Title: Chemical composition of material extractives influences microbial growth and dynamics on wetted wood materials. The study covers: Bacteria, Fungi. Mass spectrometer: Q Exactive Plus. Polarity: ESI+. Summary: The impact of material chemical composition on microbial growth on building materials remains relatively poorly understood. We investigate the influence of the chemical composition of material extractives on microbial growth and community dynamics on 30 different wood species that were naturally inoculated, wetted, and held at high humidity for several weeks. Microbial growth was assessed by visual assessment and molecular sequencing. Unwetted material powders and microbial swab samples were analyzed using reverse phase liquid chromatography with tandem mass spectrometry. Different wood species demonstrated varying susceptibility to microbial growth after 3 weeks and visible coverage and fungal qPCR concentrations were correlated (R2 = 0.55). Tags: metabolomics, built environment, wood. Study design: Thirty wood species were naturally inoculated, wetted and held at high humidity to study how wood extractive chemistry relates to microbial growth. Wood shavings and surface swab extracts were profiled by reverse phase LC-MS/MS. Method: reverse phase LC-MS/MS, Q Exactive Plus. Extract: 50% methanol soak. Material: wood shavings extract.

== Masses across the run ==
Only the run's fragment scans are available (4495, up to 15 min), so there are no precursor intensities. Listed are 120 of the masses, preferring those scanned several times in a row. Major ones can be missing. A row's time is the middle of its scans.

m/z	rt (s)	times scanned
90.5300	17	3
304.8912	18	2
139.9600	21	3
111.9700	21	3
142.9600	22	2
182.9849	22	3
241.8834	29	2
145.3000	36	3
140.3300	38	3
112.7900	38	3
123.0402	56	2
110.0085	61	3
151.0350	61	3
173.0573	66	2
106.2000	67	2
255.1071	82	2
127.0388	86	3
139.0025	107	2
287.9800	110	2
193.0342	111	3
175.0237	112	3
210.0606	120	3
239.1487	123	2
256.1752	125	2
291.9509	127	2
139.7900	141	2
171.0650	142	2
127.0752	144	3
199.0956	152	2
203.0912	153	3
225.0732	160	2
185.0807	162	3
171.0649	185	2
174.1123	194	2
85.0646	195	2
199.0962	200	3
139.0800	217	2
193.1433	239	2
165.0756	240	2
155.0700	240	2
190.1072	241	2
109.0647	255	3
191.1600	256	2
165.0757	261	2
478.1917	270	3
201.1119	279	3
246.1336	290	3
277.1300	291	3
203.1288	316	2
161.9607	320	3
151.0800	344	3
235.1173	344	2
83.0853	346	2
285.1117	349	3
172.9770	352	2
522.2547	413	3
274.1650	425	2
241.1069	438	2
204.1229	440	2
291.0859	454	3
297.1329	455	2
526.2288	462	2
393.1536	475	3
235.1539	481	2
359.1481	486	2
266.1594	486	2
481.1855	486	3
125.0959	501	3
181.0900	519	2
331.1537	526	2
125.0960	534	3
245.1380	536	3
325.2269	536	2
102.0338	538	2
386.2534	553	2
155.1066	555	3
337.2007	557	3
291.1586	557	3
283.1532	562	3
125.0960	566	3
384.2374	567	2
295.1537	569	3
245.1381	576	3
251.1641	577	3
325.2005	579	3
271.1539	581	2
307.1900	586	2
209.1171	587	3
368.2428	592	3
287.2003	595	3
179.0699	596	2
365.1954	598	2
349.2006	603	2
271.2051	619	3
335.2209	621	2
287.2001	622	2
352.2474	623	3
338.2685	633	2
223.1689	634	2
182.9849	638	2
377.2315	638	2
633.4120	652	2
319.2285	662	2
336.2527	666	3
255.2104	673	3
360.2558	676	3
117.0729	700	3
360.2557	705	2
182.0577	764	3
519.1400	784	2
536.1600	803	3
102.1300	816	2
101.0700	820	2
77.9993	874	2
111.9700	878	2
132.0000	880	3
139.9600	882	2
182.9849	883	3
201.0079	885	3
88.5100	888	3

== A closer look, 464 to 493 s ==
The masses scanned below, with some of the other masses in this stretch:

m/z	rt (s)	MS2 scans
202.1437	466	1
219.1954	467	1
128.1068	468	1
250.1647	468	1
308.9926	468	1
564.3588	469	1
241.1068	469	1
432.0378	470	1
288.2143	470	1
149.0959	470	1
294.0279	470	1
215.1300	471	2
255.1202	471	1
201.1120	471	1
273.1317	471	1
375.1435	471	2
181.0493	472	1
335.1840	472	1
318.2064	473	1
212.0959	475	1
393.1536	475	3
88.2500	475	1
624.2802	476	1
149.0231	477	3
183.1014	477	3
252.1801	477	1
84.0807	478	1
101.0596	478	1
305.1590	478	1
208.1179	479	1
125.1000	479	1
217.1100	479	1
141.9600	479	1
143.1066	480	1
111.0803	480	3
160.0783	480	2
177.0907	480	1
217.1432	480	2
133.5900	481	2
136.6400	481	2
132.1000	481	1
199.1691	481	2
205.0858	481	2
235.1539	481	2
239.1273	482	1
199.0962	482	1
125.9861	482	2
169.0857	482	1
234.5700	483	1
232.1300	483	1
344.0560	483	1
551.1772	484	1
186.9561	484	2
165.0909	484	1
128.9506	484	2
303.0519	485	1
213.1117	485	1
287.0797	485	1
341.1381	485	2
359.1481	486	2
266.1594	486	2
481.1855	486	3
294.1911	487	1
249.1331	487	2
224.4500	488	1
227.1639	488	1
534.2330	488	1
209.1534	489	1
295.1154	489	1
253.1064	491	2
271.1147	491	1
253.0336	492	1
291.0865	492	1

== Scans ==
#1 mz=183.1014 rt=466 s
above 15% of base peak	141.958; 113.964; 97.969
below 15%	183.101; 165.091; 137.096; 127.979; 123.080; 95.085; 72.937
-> Tentative composition C10H15O3+. Much of the strong signal is not assigned to this ion.

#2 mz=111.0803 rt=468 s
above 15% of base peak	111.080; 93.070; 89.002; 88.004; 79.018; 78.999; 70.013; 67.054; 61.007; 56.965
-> Mass differences fit H2O to 93.070. Likely formula C7H10O ([M+H]+, ion C7H11O+). Much of the strong signal is not assigned to this ion.

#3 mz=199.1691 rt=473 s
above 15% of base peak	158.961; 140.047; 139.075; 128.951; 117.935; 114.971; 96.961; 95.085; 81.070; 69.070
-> Peaks explained: 95.085 C7H11+, 81.070 C6H9+, 69.070 C5H9+. Likely formula C12H22O2 ([M+H]+, ion C12H23O2+). Much of the strong signal is not assigned to this ion.

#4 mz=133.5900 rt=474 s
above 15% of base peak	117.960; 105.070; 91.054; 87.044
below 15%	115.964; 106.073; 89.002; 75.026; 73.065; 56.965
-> No confident match or formula.

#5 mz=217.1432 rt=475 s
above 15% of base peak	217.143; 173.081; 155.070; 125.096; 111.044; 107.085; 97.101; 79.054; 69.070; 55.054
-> Peaks explained: 173.081 C8H13O4+, 155.070 C8H11O3+, 125.096 C8H13O+, 97.101 C7H13+. [M+H]+ of C11H20O4; a weak lead is 10-Methoxy-10-oxodecanoic acid, COC(=O)CCCCCCCCC(=O)O or something close to it.

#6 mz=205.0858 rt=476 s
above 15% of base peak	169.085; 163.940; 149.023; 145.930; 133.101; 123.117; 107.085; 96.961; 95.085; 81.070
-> Mass differences fit C4H8 to 149.023. Fragment formulas: 149.023 C8H5O3+, 133.101 C10H13+, 107.085 C8H11+, 81.070 C6H9+. Tentative composition C12H13O3+.

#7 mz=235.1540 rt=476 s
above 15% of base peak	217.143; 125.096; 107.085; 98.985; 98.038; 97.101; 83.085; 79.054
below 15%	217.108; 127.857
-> Mass differences fit H2O to 217.143. A weak lead: MG 8:0;O, C11H22O5, [M+H]+.

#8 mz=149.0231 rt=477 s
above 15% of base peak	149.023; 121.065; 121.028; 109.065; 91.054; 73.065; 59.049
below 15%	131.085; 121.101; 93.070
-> Mass differences fit CO to 121.028. Tentative composition C8H5O3+. Possibly formed in the source. Much of the strong signal is not assigned to this ion.

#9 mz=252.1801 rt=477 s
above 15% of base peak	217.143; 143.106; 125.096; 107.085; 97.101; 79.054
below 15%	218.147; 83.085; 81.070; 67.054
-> Elutes with scan 7, and the two masses fit one molecule, C11H22O5, as [M+H]+ there and [M+NH4]+ here. That would make the ion C11H26NO5+.

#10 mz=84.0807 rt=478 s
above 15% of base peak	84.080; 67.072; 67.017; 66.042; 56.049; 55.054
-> The ion is C5H10N+. Possibly formed in the source.

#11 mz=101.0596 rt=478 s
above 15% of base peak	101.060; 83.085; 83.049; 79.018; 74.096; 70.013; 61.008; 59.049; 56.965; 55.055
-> Mass differences fit H2O to 83.049, C2H2O to 59.049, CH2O2 to 55.055. Likely formula C5H8O2 ([M+H]+, ion C5H9O2+). Much of the strong signal is not assigned to this ion.

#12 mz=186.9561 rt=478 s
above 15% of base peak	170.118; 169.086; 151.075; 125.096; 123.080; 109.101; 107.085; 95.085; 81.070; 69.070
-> Likely inorganic or metal-containing ion. This scan alone may not settle the call.

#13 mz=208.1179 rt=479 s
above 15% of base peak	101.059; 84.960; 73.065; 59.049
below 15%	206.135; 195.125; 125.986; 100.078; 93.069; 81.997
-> Tentative composition C8H18NO5+.

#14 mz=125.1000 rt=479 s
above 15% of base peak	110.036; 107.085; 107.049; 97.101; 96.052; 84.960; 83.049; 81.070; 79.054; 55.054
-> No annotation.

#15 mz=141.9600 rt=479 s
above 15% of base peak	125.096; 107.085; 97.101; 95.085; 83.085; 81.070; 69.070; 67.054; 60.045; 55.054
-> Unassigned.

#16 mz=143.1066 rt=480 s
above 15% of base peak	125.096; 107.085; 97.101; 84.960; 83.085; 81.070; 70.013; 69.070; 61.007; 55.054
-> Fragment formulas: 125.096 C8H13O+, 97.101 C7H13+, 83.085 C6H11+, 55.054 C4H7+. The ion is C8H15O2+. Possibly formed in the source.

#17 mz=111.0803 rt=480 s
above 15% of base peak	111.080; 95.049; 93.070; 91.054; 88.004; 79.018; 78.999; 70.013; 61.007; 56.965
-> Mass differences fit H2O to 93.070. Likely formula C7H10O ([M+H]+, ion C7H11O+).

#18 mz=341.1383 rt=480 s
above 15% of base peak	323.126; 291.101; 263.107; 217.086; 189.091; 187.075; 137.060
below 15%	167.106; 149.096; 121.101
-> The ion is C20H21O5+.

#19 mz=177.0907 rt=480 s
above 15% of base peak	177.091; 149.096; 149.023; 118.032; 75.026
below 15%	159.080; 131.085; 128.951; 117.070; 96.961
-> Mass differences fit H2O to 159.080, CO to 149.096, CH2O2 to 131.085, C2H4O2 to 117.070. The ion is C11H13O2+. This ion alone may not settle the call. Much of the strong signal is not assigned to this ion.

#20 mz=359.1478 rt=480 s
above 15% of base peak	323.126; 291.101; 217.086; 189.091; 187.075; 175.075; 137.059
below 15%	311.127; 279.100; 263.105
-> Tentative: pinoresinol (C20H22O6, [M+H]+), C1(c2ccc(O)c(OC)c2)OCC2C(c3ccc(O)c(OC)c3)OCC12, or a close isomer.

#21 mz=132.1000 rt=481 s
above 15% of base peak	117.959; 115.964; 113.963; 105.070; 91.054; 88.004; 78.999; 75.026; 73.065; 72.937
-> Small ions: 73.065 C4H9O+.

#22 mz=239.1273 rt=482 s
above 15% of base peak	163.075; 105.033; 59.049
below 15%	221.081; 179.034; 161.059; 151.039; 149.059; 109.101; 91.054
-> Likely formula C13H18O4 ([M+H]+, ion C13H19O4+).
Candidates for C13H18O4 [M+H]+, with the chance of each: 2-[2-(2-methoxyethoxy)ethoxy]-1-phenylethanone, COCCOCCOCC(=O)c1ccccc1: 0.14 | 1-(2-hydroxypropoxy)propan-2-yl benzoate, CC(O)COCC(C)OC(=O)c1ccccc1: 0.09 | not listed: 0.77

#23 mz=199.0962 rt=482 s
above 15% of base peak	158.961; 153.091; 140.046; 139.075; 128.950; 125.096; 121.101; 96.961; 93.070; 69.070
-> Mass differences fit CH2O2 to 153.091, C2H4O2 to 139.075, C2H2O3 to 125.096. Assigned product ions: 153.091 C9H13O2+, 139.075 C8H11O2+, 125.096 C8H13O+, 69.070 C5H9+. The ion is C10H15O4+.

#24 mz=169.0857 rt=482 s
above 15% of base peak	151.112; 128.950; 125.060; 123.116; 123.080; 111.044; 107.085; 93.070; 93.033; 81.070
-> Mass differences fit CH2O2 to 123.080. Tentative composition C9H13O3+. The call may need more than this one scan.

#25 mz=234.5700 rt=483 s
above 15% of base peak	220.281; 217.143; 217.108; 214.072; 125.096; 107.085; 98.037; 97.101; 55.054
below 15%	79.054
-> Not annotated.

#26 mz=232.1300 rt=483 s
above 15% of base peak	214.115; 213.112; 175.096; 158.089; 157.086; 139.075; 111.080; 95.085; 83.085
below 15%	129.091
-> Small ions: 157.086 C8H13O3+, 129.091 C7H13O2+, 111.080 C7H11O+, 95.085 C7H11+, 83.085 C6H11+.

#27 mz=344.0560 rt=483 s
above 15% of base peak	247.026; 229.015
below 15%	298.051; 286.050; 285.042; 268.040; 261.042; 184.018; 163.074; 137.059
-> Tentative composition C15H13F3NO3S+.

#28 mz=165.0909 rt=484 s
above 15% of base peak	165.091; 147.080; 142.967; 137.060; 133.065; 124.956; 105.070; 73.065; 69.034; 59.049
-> The ion is C10H13O2+.

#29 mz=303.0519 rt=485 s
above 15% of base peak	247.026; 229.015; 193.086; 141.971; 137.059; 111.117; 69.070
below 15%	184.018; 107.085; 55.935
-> Small ions: 107.085 C8H11+, 69.070 C5H9+. Tentative formulas, best first: C12H15O7S+, score 0.24.

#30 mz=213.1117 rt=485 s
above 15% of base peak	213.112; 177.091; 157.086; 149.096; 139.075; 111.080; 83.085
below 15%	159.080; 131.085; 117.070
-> Assigned ions: 177.091 C11H13O2+, 157.086 C8H13O3+, 83.085 C6H11+. The ion is C11H17O4+.

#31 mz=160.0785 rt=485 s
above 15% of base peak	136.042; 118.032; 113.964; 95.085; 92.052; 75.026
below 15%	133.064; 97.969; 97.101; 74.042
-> Mass differences fit C3H6 to 118.032. Small ions: 97.101 C7H13+, 95.085 C7H11+.

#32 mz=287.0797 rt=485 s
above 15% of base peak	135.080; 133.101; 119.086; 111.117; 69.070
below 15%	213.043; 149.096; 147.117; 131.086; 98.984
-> Small ions: 135.080 C9H11O+, 133.101 C10H13+, 119.086 C9H11+, 111.117 C8H15+, 69.070 C5H9+.

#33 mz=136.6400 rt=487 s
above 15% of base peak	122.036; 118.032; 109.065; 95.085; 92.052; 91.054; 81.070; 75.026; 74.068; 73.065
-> No confident match or formula.

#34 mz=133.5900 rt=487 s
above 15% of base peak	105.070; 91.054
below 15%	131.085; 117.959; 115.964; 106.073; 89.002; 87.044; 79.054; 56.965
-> Unassigned.

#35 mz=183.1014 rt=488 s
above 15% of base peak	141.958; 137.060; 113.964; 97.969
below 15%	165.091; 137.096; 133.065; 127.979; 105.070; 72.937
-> Mass differences fit C2H6O to 137.060. Fragments: 137.060 C8H9O2+, 105.070 C8H9+. Tentative composition C10H15O3+. Much of the strong signal is not assigned to this ion.

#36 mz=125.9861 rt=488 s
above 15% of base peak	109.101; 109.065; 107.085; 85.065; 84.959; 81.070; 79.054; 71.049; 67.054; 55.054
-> No annotation.

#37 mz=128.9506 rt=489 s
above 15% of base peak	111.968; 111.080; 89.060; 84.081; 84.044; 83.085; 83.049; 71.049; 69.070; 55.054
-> No annotation.

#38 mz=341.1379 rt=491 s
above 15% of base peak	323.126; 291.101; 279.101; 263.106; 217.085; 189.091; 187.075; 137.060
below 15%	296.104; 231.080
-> Comes out with scan 20, and the two masses fit one molecule, C20H22O6, as [M+H]+ there and [M+H-H2O]+ here. The ion is then C20H21O5+.

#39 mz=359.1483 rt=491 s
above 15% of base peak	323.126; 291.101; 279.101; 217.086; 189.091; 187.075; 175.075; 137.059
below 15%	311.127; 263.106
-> Level 3: C20H22O6 | [M+H]+ | pinoresinol or isomer | c1cc(C2OCC3C(c4ccc(O)c(OC)c4)OCC23)cc(OC)c1O

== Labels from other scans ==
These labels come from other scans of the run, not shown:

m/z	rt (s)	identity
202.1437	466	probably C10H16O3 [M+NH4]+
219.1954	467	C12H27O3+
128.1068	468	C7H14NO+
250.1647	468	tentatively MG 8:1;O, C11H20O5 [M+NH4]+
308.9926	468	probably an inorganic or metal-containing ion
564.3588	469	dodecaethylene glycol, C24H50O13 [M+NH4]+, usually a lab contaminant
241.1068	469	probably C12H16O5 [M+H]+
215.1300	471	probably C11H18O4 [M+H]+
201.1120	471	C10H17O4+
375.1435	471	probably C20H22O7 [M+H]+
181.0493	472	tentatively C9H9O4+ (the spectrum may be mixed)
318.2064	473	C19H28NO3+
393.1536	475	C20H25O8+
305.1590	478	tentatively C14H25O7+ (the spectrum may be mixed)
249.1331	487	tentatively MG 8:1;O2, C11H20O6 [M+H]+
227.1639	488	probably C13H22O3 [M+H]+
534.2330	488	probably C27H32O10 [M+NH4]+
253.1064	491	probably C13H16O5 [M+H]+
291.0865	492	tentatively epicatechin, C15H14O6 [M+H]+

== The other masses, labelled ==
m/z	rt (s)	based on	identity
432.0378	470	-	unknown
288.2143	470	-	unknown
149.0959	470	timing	probably [M+H-2H2O]+ of the molecule that gives 202.1437 (C10H16O3)
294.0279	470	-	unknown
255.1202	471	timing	probably [M+Na]+ of the molecule that gives 250.1647 (tentatively MG 8:1;O)
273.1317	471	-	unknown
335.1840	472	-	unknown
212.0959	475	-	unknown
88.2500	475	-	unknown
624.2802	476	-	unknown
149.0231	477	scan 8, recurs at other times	tentatively C8H5O3+ (the spectrum may be mixed) (perhaps background, or a peak's tail)
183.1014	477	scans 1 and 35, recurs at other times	tentatively C10H15O3+ (the spectrum may be mixed) (perhaps background, or a peak's tail)
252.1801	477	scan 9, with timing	probably [M+NH4]+ of the molecule that gives 235.1539 (tentatively MG 8:0;O)
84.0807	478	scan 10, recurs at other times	C5H10N+ (perhaps background, or a peak's tail)
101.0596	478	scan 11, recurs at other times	probably C5H8O2 [M+H]+ (the spectrum may be mixed) (perhaps background, or a peak's tail)
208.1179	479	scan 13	tentatively C8H18NO5+
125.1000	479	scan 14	unknown
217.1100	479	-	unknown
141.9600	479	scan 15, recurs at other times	unknown (perhaps background, or a peak's tail)
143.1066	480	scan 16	C8H15O2+
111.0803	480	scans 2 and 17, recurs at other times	probably C7H10O [M+H]+ (the spectrum may be mixed) (perhaps background, or a peak's tail)
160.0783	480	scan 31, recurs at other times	unknown (perhaps background, or a peak's tail)
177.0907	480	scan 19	probably C11H13O2+ (the spectrum may be mixed)
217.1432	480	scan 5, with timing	tentatively 10-Methoxy-10-oxodecanoic acid or an isomer, C11H20O4 [M+H]+, usually a lab contaminant, though it may just be [M+H-H2O]+ of the molecule that gives 235.1539 (tentatively MG 8:0;O)
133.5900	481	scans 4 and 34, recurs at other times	unknown (perhaps background, or a peak's tail)
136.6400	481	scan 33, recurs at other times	unknown (perhaps background, or a peak's tail)
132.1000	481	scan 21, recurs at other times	unknown (perhaps background, or a peak's tail)
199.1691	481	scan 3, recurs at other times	probably C12H22O2 [M+H]+ (the spectrum may be mixed) (perhaps background, or a peak's tail)
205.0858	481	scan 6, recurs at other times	tentatively C12H13O3+ (perhaps background, or a peak's tail)
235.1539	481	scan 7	tentatively MG 8:0;O, C11H22O5 [M+H]+
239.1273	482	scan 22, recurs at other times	probably C13H18O4 [M+H]+ (perhaps background, or a peak's tail)
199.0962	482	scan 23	C10H15O4+
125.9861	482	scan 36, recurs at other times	unknown (perhaps background, or a peak's tail)
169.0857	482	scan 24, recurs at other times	tentatively C9H13O3+ (perhaps background, or a peak's tail)
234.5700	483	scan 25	unknown
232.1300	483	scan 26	unknown
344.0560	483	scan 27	tentatively C15H13F3NO3S+
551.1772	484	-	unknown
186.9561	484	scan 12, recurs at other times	probably an inorganic or metal-containing ion (perhaps background, or a peak's tail)
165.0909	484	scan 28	C10H13O2+
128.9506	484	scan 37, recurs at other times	unknown (perhaps background, or a peak's tail)
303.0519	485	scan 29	unknown
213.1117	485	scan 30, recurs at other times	C11H17O4+ (perhaps background, or a peak's tail)
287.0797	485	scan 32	unknown
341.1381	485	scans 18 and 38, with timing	probably [M+H-H2O]+ of the molecule that gives 359.1481 (tentatively pinoresinol or an isomer)
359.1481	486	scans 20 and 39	tentatively pinoresinol or an isomer, C20H22O6 [M+H]+
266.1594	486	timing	probably [M+NH4]+ of the molecule that gives 249.1331 (tentatively MG 8:1;O2)
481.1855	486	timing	probably [M+H-2H2O]+ of the molecule that gives 534.2330 (C27H32O10)
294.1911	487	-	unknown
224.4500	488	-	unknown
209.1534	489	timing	probably [M+H-H2O]+ of the molecule that gives 227.1639 (C13H22O3)
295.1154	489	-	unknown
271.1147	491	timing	probably [M+Na]+ of the molecule that gives 249.1331 (tentatively MG 8:1;O2)
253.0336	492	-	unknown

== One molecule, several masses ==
- At 466 s, 2 masses probably come from one molecule, C10H16O3: 202.1437 [M+NH4]+ and 149.0959 [M+H-2H2O]+.
- At 468 s, 2 masses probably come from one molecule, tentatively MG 8:1;O (C11H20O5): 250.1647 [M+NH4]+ and 255.1202 [M+Na]+.
- At 481 s, 2 masses probably come from one molecule, tentatively MG 8:0;O (C11H22O5): 235.1539 [M+H]+ and 252.1801 [M+NH4]+.
- At 486 s, 2 masses probably come from one molecule, tentatively pinoresinol or an isomer (C20H22O6): 359.1481 [M+H]+ and 341.1381 [M+H-H2O]+.
- At 487 s, 3 masses probably come from one molecule, tentatively MG 8:1;O2 (C11H20O6): 249.1331 [M+H]+, 271.1147 [M+Na]+ and 266.1594 [M+NH4]+.
- At 488 s, 2 masses probably come from one molecule, C13H22O3: 227.1639 [M+H]+ and 209.1534 [M+H-H2O]+.
- At 488 s, 2 masses probably come from one molecule, C27H32O10: 534.2330 [M+NH4]+ and 481.1855 [M+H-2H2O]+.